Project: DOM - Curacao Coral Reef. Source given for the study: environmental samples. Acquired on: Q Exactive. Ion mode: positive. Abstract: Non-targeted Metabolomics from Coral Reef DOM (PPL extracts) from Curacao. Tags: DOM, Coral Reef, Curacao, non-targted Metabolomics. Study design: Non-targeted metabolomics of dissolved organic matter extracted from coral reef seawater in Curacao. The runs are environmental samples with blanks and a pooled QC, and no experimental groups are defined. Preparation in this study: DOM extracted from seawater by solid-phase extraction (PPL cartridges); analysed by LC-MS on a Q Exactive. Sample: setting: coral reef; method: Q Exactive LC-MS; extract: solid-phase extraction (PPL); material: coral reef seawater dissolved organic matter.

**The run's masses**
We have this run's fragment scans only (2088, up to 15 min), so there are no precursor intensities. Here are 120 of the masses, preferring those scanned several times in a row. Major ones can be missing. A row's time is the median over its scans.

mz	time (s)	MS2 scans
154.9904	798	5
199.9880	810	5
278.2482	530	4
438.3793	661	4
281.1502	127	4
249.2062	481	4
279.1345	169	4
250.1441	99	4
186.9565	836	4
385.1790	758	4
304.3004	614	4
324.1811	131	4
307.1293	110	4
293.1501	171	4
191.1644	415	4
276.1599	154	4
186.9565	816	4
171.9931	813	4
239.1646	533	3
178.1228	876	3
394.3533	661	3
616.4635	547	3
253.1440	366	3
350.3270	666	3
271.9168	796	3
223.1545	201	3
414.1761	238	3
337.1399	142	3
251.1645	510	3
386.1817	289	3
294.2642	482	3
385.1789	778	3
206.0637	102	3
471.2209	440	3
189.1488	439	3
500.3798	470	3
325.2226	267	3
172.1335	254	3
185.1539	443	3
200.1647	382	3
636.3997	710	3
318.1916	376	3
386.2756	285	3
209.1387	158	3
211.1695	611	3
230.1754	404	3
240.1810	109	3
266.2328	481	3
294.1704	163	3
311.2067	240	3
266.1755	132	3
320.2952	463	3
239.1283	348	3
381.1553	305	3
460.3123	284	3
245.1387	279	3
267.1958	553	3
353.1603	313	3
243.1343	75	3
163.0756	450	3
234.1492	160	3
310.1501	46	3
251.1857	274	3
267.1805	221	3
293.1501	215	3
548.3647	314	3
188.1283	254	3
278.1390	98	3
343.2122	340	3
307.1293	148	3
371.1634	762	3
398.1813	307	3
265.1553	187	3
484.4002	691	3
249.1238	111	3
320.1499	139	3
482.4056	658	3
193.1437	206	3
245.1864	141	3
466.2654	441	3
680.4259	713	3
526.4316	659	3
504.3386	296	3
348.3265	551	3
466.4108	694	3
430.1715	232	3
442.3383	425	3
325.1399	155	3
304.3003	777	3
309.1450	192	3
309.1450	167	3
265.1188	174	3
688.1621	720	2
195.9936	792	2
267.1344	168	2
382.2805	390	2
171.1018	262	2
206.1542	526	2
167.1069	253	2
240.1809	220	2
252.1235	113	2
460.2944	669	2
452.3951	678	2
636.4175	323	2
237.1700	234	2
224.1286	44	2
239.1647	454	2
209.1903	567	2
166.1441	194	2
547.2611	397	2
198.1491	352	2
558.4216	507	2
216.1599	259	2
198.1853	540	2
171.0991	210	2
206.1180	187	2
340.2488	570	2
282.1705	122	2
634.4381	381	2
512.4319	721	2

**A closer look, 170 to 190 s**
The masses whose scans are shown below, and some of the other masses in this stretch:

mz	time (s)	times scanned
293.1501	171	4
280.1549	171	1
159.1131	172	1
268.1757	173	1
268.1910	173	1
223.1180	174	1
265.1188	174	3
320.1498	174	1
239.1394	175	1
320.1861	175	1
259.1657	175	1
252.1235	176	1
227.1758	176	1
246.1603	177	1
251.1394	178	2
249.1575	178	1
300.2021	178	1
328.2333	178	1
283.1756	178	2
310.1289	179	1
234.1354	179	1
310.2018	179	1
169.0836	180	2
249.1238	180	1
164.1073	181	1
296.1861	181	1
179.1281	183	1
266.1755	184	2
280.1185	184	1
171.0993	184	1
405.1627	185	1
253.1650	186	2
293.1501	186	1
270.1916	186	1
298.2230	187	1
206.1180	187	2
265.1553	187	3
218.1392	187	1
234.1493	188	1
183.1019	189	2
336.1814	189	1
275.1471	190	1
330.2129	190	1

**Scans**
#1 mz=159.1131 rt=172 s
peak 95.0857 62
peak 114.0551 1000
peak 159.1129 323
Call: Ion C7H15N2O2+, likely [M+H]+ of C7H14N2O2; structure open. Estimated probability 0.83.
Peaks: 114.0551 C5H8NO2+ (loss of C2H7N); 159.1129 C7H15N2O2+ precursor

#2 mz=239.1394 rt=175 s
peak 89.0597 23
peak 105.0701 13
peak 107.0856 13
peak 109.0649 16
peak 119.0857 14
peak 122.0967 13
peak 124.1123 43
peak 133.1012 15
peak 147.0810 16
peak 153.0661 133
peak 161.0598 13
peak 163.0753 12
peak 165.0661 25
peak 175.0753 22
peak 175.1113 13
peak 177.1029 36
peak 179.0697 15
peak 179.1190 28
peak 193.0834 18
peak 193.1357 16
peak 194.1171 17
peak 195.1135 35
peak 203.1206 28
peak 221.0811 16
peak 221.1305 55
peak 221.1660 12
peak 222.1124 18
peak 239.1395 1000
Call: Ion C12H19N2O3+, likely [M+H]+ of C12H18N2O3; structure open. Estimated probability 0.78.
Peaks: 105.0701 C8H9+; 107.0856 C8H11+; 109.0649 C7H9O+; 119.0857 C9H11+; 122.0967 C8H12N+; 124.1123 C8H14N+; 133.1012 C10H13+; 147.0810 C10H11O+ (loss of C2H8N2O2); 153.0661 C7H9N2O2+ (loss of C5H10O); 161.0598 C10H9O2+; 163.0753 C10H11O2+ (loss of C2H8N2O); 165.0661 C8H9N2O2+ (loss of C4H10O); 175.0753 C11H11O2+; 177.1029 C10H13N2O+ (loss of C2H6O2); 179.0697 C10H11O3+ (loss of C2H8N2); 194.1171 C11H16NO2+ (loss of CH3NO); 195.1135 C10H15N2O2+ (loss of C2H4O); 222.1124 C12H16NO3+ (loss of NH3); 239.1395 C12H19N2O3+ precursor

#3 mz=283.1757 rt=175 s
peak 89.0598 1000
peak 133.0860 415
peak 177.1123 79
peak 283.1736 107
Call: Hexaethylene glycol, C12H26O7, [M+H]+, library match (level 2). SMILES OCCOCCOCCOCCOCCOCCO.
Peaks: 89.0598 C4H9O2+ (*CCOCCO); 133.0860 C6H13O3+ (*CCOCCOCCO); 177.1123 C8H17O4+ (*CCOCCOCCOCCO); 283.1736 C12H27O7+ precursor

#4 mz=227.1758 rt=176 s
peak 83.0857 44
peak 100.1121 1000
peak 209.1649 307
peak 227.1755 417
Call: The ion is C12H23N2O2+. Estimated probability 1.00.
Peaks: 83.0857 C6H11+; 100.1121 C6H14N+; 209.1649 C12H21N2O+ (loss of H2O); 227.1755 C12H23N2O2+ precursor

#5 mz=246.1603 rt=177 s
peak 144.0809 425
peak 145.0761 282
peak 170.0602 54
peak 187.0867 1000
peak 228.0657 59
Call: The ion is C14H20N3O+. Estimated probability 0.98.
Peaks: 144.0809 C10H10N+; 145.0761 C9H9N2+; 187.0867 C11H11N2O+ (loss of C3H9N)

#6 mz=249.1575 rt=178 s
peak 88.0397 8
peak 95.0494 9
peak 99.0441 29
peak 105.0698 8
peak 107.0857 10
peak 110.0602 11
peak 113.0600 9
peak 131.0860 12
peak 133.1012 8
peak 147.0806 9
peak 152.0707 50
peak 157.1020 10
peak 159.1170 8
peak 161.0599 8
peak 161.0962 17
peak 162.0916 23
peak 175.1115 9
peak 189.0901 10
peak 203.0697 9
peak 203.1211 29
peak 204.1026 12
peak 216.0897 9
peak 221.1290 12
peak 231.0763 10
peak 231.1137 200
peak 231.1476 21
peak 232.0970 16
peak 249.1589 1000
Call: Best ion formula, uncertain: C12H22N2NaO2+. This ion alone may not settle the call.

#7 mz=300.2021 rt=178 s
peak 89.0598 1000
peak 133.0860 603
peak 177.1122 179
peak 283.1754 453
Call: Comes out with scan 3, and together they fit one molecule, C12H26O7, as [M+H]+ there and [M+NH4]+ here. Best structure, with high confidence: Hexaethylene glycol, OCCOCCOCCOCCOCCOCCO (C12H26O7, [M+NH4]+). Estimated probability 0.95.
Peaks: 89.0598 C4H9O2+ (*CCOCCO); 133.0860 C6H13O3+ (*CCOCCOCCO); 283.1754 C12H27O7+ (loss of NH3)
Candidates for C12H26O7 [M+NH4]+, with the chance of each: 95% Hexaethylene glycol, OCCOCCOCCOCCOCCOCCO; 5% something else

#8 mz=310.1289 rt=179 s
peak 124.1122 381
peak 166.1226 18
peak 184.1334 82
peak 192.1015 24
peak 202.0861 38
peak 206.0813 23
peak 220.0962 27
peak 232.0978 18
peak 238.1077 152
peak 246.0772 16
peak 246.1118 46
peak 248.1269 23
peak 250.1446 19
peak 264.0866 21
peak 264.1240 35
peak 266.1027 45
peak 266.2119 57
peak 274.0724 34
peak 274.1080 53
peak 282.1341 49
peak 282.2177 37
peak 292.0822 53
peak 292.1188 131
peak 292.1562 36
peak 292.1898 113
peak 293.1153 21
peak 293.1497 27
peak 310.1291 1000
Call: Best ion formula, uncertain: C15H20NO6+. Estimated probability 0.79.
Peaks: 124.1122 C8H14N+; 166.1226 C10H16NO+; 192.1015 C11H14NO2+; 202.0861 C12H12NO2+; 206.0813 C11H12NO3+; 220.0962 C12H14NO3+ (loss of C3H6O3); 232.0978 C13H14NO3+ (loss of C2H6O3); 238.1077 C12H16NO4+ (loss of C3H4O2); 246.0772 C13H12NO4+; 246.1118 C14H16NO3+ (loss of CH2O2 + H2O); 264.0866 C13H14NO5+ (loss of C2H6O); 264.1240 C14H18NO4+ (loss of CH2O2); 266.1027 C13H16NO5+ (loss of C2H4O); 274.1080 C15H16NO4+ (loss of 2 H2O); 282.1341 C14H20NO5+ (loss of CO); 292.1188 C15H18NO5+ (loss of H2O); 310.1291 C15H20NO6+ precursor

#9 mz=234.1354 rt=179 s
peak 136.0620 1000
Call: Ion C11H16N5O+, likely [M+H]+ of C11H15N5O; structure open. Estimated probability 0.91.
Peaks: 136.0620 C5H6N5+ (loss of C6H10O)
Candidates for C11H15N5O [M+H]+, with the chance of each: 10% N-(7H-purin-6-yl)hexanamide, CCCCCC(=O)Nc1ncnc2nc[nH]c12; 4% CC(C)C(C)C(=O)Nc1ncnc2[nH]cnc12 (in silico); 3% CC(C)CCC(=O)Nc1ncnc2nc[nH]c12 (in silico); 83% something else

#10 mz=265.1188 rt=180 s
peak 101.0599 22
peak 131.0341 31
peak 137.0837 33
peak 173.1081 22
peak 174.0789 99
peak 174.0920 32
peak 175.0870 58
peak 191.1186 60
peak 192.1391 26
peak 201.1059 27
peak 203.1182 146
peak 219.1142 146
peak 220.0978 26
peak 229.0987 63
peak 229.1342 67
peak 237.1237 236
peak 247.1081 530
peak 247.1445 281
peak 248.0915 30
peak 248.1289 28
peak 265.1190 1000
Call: The ion is C13H17N2O4+. Estimated probability 0.99.
Peaks: 101.0599 C5H9O2+; 131.0341 C5H7O4+; 173.1081 C11H13N2+ (loss of C2H4O4); 174.0789 C10H10N2O+•; 174.0920 C11H12NO+ (loss of C2H5NO3); 175.0870 C10H11N2O+ (loss of C3H6O3); 191.1186 C11H15N2O+ (loss of C2H2O3); 203.1182 C12H15N2O+ (loss of CH2O3); 220.0978 C12H14NO3+ (loss of CH3NO); 237.1237 C12H17N2O3+ (loss of CO); 247.1081 C13H15N2O3+ (loss of H2O); 248.0915 C13H14NO4+ (loss of NH3); 265.1190 C13H17N2O4+ precursor

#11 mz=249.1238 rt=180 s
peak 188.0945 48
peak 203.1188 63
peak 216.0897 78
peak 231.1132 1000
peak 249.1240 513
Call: Ion C13H17N2O3+, likely [M+H]+ of C13H16N2O3; structure open. Estimated probability 0.74.
Peaks: 203.1188 C12H15N2O+ (loss of CH2O2); 231.1132 C13H15N2O2+ (loss of H2O); 249.1240 C13H17N2O3+ precursor
Candidates for C13H16N2O3 [M+H]+, with the chance of each: 7% CC1=C(N2CC2)C(=O)C(CCO)=C(N2CC2)C1=O; 7% Cc1c(CO)c2c(n1C)C(=O)C=C(N(C)C)C2=O; 86% something else

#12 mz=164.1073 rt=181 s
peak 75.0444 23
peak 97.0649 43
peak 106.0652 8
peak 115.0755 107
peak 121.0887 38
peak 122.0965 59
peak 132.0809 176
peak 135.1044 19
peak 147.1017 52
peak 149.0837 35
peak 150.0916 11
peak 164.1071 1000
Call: The ion is C10H14NO+. Estimated probability 0.98.
Peaks: 97.0649 C6H9O+ (loss of C4H5N); 106.0652 C7H8N+ (loss of C3H6O); 121.0887 C8H11N+•; 122.0965 C8H12N+ (loss of C2H2O); 132.0809 C9H10N+ (loss of CH4O); 135.1044 C9H13N+•; 149.0837 C9H11NO+•; 150.0916 C9H12NO+ (loss of CH2); 164.1071 C10H14NO+ precursor

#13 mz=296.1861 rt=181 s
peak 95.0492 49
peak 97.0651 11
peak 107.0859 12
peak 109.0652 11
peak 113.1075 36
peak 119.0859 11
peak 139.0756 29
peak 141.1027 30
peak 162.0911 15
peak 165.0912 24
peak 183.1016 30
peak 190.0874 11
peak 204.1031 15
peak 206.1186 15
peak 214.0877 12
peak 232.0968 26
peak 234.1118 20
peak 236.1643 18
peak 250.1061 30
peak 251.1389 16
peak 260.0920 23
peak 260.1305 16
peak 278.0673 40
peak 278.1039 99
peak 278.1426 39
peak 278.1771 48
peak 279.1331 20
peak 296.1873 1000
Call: Best ion formula, uncertain: C16H26NO4+.

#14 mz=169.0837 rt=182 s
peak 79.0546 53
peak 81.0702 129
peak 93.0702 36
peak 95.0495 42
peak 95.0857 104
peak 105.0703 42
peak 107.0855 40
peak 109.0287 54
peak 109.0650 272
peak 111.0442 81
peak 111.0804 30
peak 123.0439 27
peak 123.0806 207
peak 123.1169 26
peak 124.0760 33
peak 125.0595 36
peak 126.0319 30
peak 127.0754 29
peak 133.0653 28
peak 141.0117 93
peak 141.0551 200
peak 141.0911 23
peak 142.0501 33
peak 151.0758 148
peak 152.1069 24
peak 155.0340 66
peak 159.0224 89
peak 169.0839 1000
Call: Best ion formula, uncertain: C7H14NaO3+.

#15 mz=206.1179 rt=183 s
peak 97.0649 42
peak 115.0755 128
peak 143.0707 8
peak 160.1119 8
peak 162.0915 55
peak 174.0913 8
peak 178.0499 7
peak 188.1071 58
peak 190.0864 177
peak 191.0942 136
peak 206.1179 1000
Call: The ion is C12H16NO2+. Estimated probability 1.00.
Peaks: 97.0649 C6H9O+; 115.0755 C6H11O2+ (loss of C6H5N); 160.1119 C11H14N+ (loss of CH2O2); 162.0915 C10H12NO+ (loss of C2H4O); 174.0913 C11H12NO+ (loss of CH4O); 188.1071 C12H14NO+ (loss of H2O); 190.0864 C11H12NO2+ (loss of CH4); 191.0942 C11H13NO2+•; 206.1179 C12H16NO2+ precursor

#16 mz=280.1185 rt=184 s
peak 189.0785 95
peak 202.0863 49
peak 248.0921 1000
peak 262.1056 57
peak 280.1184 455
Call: The ion is C14H18NO5+. Estimated probability 1.00.
Peaks: 202.0863 C12H12NO2+ (loss of C2H6O3); 248.0921 C13H14NO4+ (loss of CH4O); 280.1184 C14H18NO5+ precursor

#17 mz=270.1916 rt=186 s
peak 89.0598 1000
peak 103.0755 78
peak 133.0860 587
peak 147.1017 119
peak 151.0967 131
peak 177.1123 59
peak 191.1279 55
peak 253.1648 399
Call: Ion C11H28NO6+, likely [M+NH4]+ of C11H24O6; structure open. Estimated probability 0.98.
Peaks: 89.0598 C4H9O2+; 103.0755 C5H11O2+; 133.0860 C6H13O3+; 147.1017 C7H15O3+; 151.0967 C6H15O4+; 177.1123 C8H17O4+; 191.1279 C9H19O4+; 253.1648 C11H25O6+ (loss of NH3)
Candidates for C11H24O6 [M+NH4]+, with the chance of each: 10% CC(CO)OCCOCCOCCOCCO (in silico); 10% CC(O)COCCOCCOCCOCCO; 7% 2,5,8,11,14-Pentaoxahexadecan-16-ol, COCCOCCOCCOCCOCCO; 73% something else

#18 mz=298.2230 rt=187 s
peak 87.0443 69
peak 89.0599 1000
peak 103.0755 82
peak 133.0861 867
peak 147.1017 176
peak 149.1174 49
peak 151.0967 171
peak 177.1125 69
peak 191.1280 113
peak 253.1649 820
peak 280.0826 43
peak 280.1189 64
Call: Ion C13H32NO6+, likely [M+NH4]+ of C13H28O6; structure open. Estimated probability 0.92.
Peaks: 87.0443 C4H7O2+; 89.0599 C4H9O2+; 103.0755 C5H11O2+; 133.0861 C6H13O3+; 147.1017 C7H15O3+; 149.1174 C7H17O3+; 151.0967 C6H15O4+; 253.1649 C11H25O6+ (loss of C2H7N)

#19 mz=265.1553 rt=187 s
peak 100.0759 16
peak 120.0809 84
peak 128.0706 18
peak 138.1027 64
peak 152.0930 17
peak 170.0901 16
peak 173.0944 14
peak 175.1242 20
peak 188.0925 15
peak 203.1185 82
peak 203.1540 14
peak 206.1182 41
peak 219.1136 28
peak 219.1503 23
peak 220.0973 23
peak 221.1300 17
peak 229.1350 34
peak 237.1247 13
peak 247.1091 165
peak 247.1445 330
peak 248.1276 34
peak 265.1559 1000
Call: Ion C14H21N2O3+, likely [M+H]+ of C14H20N2O3; structure open. Estimated probability 0.94.
Peaks: 100.0759 C5H10NO+; 120.0809 C8H10N+; 128.0706 C6H10NO2+; 203.1185 C12H15N2O+ (loss of C2H6O2); 203.1540 C13H19N2+ (loss of CH2O3); 206.1182 C12H16NO2+ (loss of C2H5NO); 219.1136 C12H15N2O2+ (loss of C2H6O); 219.1503 C13H19N2O+ (loss of CH2O2); 220.0973 C12H14NO3+ (loss of C2H7N); 247.1445 C14H19N2O2+ (loss of H2O); 248.1276 C14H18NO3+ (loss of NH3); 265.1559 C14H21N2O3+ precursor

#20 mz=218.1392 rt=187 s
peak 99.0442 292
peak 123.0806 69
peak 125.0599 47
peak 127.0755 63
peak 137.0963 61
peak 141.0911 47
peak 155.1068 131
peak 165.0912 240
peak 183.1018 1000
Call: Ion C10H20NO4+, likely [M+NH4]+ of C10H16O4; structure open. Estimated probability 0.99.
Peaks: 99.0442 C5H7O2+; 123.0806 C8H11O+; 125.0599 C7H9O2+; 127.0755 C7H11O2+ (loss of C3H9NO2); 137.0963 C9H13O+; 141.0911 C8H13O2+ (loss of C2H7NO2); 155.1068 C9H15O2+ (loss of CH5NO2); 165.0912 C10H13O2+ (loss of 2 H2O + NH3); 183.1018 C10H15O3+ (loss of H2O + NH3)
Candidates for C10H16O4 [M+NH4]+, with the chance of each: 22% 6,9-dioxo-decanoic acid, CC(=O)CCC(=O)CCCCC(=O)O; 78% something else

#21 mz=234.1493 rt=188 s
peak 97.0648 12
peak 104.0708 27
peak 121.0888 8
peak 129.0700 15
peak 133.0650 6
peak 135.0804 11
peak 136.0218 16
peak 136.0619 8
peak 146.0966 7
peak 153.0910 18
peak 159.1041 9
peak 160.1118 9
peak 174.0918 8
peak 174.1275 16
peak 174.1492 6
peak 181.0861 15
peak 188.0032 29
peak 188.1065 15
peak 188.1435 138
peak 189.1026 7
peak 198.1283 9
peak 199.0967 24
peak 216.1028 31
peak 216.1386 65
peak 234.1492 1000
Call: The ion is C14H20NO2+. Estimated probability 0.99.
Peaks: 97.0648 C6H9O+; 104.0708 C4H10NO2+; 129.0700 C10H9+; 133.0650 C9H9O+; 135.0804 C9H11O+ (loss of C5H9NO); 146.0966 C10H12N+ (loss of C4H8O2); 153.0910 C9H13O2+ (loss of C5H7N); 160.1118 C11H14N+ (loss of C3H6O2); 174.0918 C11H12NO+ (loss of C3H8O); 174.1275 C12H16N+ (loss of C2H4O2); 188.1065 C12H14NO+ (loss of C2H6O); 188.1435 C13H18N+ (loss of CH2O2); 198.1283 C14H16N+ (loss of 2 H2O); 216.1386 C14H18NO+ (loss of H2O); 234.1492 C14H20NO2+ precursor

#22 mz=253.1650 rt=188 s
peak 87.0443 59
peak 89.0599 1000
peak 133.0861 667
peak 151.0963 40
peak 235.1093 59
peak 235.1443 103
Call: Comes out with scan 17, and the two masses fit one molecule, C11H24O6, as [M+NH4]+ there and [M+H]+ here. That would make the ion C11H25O6+.
Peaks: 87.0443 C4H7O2+; 89.0599 C4H9O2+; 133.0861 C6H13O3+; 151.0963 C6H15O4+

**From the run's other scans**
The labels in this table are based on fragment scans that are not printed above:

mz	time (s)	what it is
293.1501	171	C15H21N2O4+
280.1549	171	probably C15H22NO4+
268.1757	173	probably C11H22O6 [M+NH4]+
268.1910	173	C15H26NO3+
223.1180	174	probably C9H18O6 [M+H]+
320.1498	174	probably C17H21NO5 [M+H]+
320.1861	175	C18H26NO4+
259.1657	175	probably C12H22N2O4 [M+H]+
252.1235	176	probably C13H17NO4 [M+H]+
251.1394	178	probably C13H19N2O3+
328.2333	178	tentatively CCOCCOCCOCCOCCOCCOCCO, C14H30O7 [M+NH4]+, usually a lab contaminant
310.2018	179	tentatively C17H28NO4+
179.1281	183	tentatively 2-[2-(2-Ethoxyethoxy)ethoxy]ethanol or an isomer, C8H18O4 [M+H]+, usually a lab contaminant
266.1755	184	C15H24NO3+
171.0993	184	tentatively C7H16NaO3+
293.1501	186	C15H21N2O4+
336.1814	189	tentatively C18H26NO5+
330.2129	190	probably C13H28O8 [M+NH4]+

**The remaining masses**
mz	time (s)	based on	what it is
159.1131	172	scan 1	probably C7H14N2O2 [M+H]+
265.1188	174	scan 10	C13H17N2O4+
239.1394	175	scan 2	probably C12H18N2O3 [M+H]+
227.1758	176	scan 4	C12H23N2O2+
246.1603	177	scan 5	C14H20N3O+
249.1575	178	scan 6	tentatively C12H22N2NaO2+
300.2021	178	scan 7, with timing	probably [M+NH4]+ of the molecule that gives 283.1756 (putatively Hexaethylene glycol), usually a lab contaminant
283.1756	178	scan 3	putatively Hexaethylene glycol, C12H26O7 [M+H]+, usually a lab contaminant
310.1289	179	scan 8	tentatively C15H20NO6+
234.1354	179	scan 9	probably C11H15N5O [M+H]+
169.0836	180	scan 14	tentatively C7H14NaO3+
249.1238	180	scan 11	probably C13H16N2O3 [M+H]+
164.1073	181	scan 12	C10H14NO+
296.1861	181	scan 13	tentatively C16H26NO4+
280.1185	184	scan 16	C14H18NO5+
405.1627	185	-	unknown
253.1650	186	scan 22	probably C11H24O6 [M+H]+, in a PEG-type series, so probably a contaminant
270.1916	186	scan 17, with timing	probably [M+NH4]+ of the molecule that gives 253.1650 (C11H24O6), in a PEG-type series, so probably a contaminant
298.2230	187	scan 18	probably C13H28O6 [M+NH4]+
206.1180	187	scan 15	C12H16NO2+
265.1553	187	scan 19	probably C14H20N2O3 [M+H]+
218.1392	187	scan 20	probably C10H16O4 [M+NH4]+
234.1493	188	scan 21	C14H20NO2+
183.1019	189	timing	probably [M+H-H2O]+ of the molecule that gives 218.1392 (C10H16O4)
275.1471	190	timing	probably [M+Na]+ of the molecule that gives 253.1650 (C11H24O6), in a PEG-type series, so probably a contaminant

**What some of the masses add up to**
- At 178 s, 2 masses probably come from one molecule, putatively Hexaethylene glycol (C12H26O7), usually a lab contaminant: 283.1756 [M+H]+ and 300.2021 [M+NH4]+.
- At 186 s, 3 masses probably come from one molecule, C11H24O6, in a PEG-type series, so probably a contaminant: 253.1650 [M+H]+, 275.1471 [M+Na]+ and 270.1916 [M+NH4]+.
- At 187 s, 2 masses probably come from one molecule, C10H16O4: 218.1392 [M+NH4]+ and 183.1019 [M+H-H2O]+.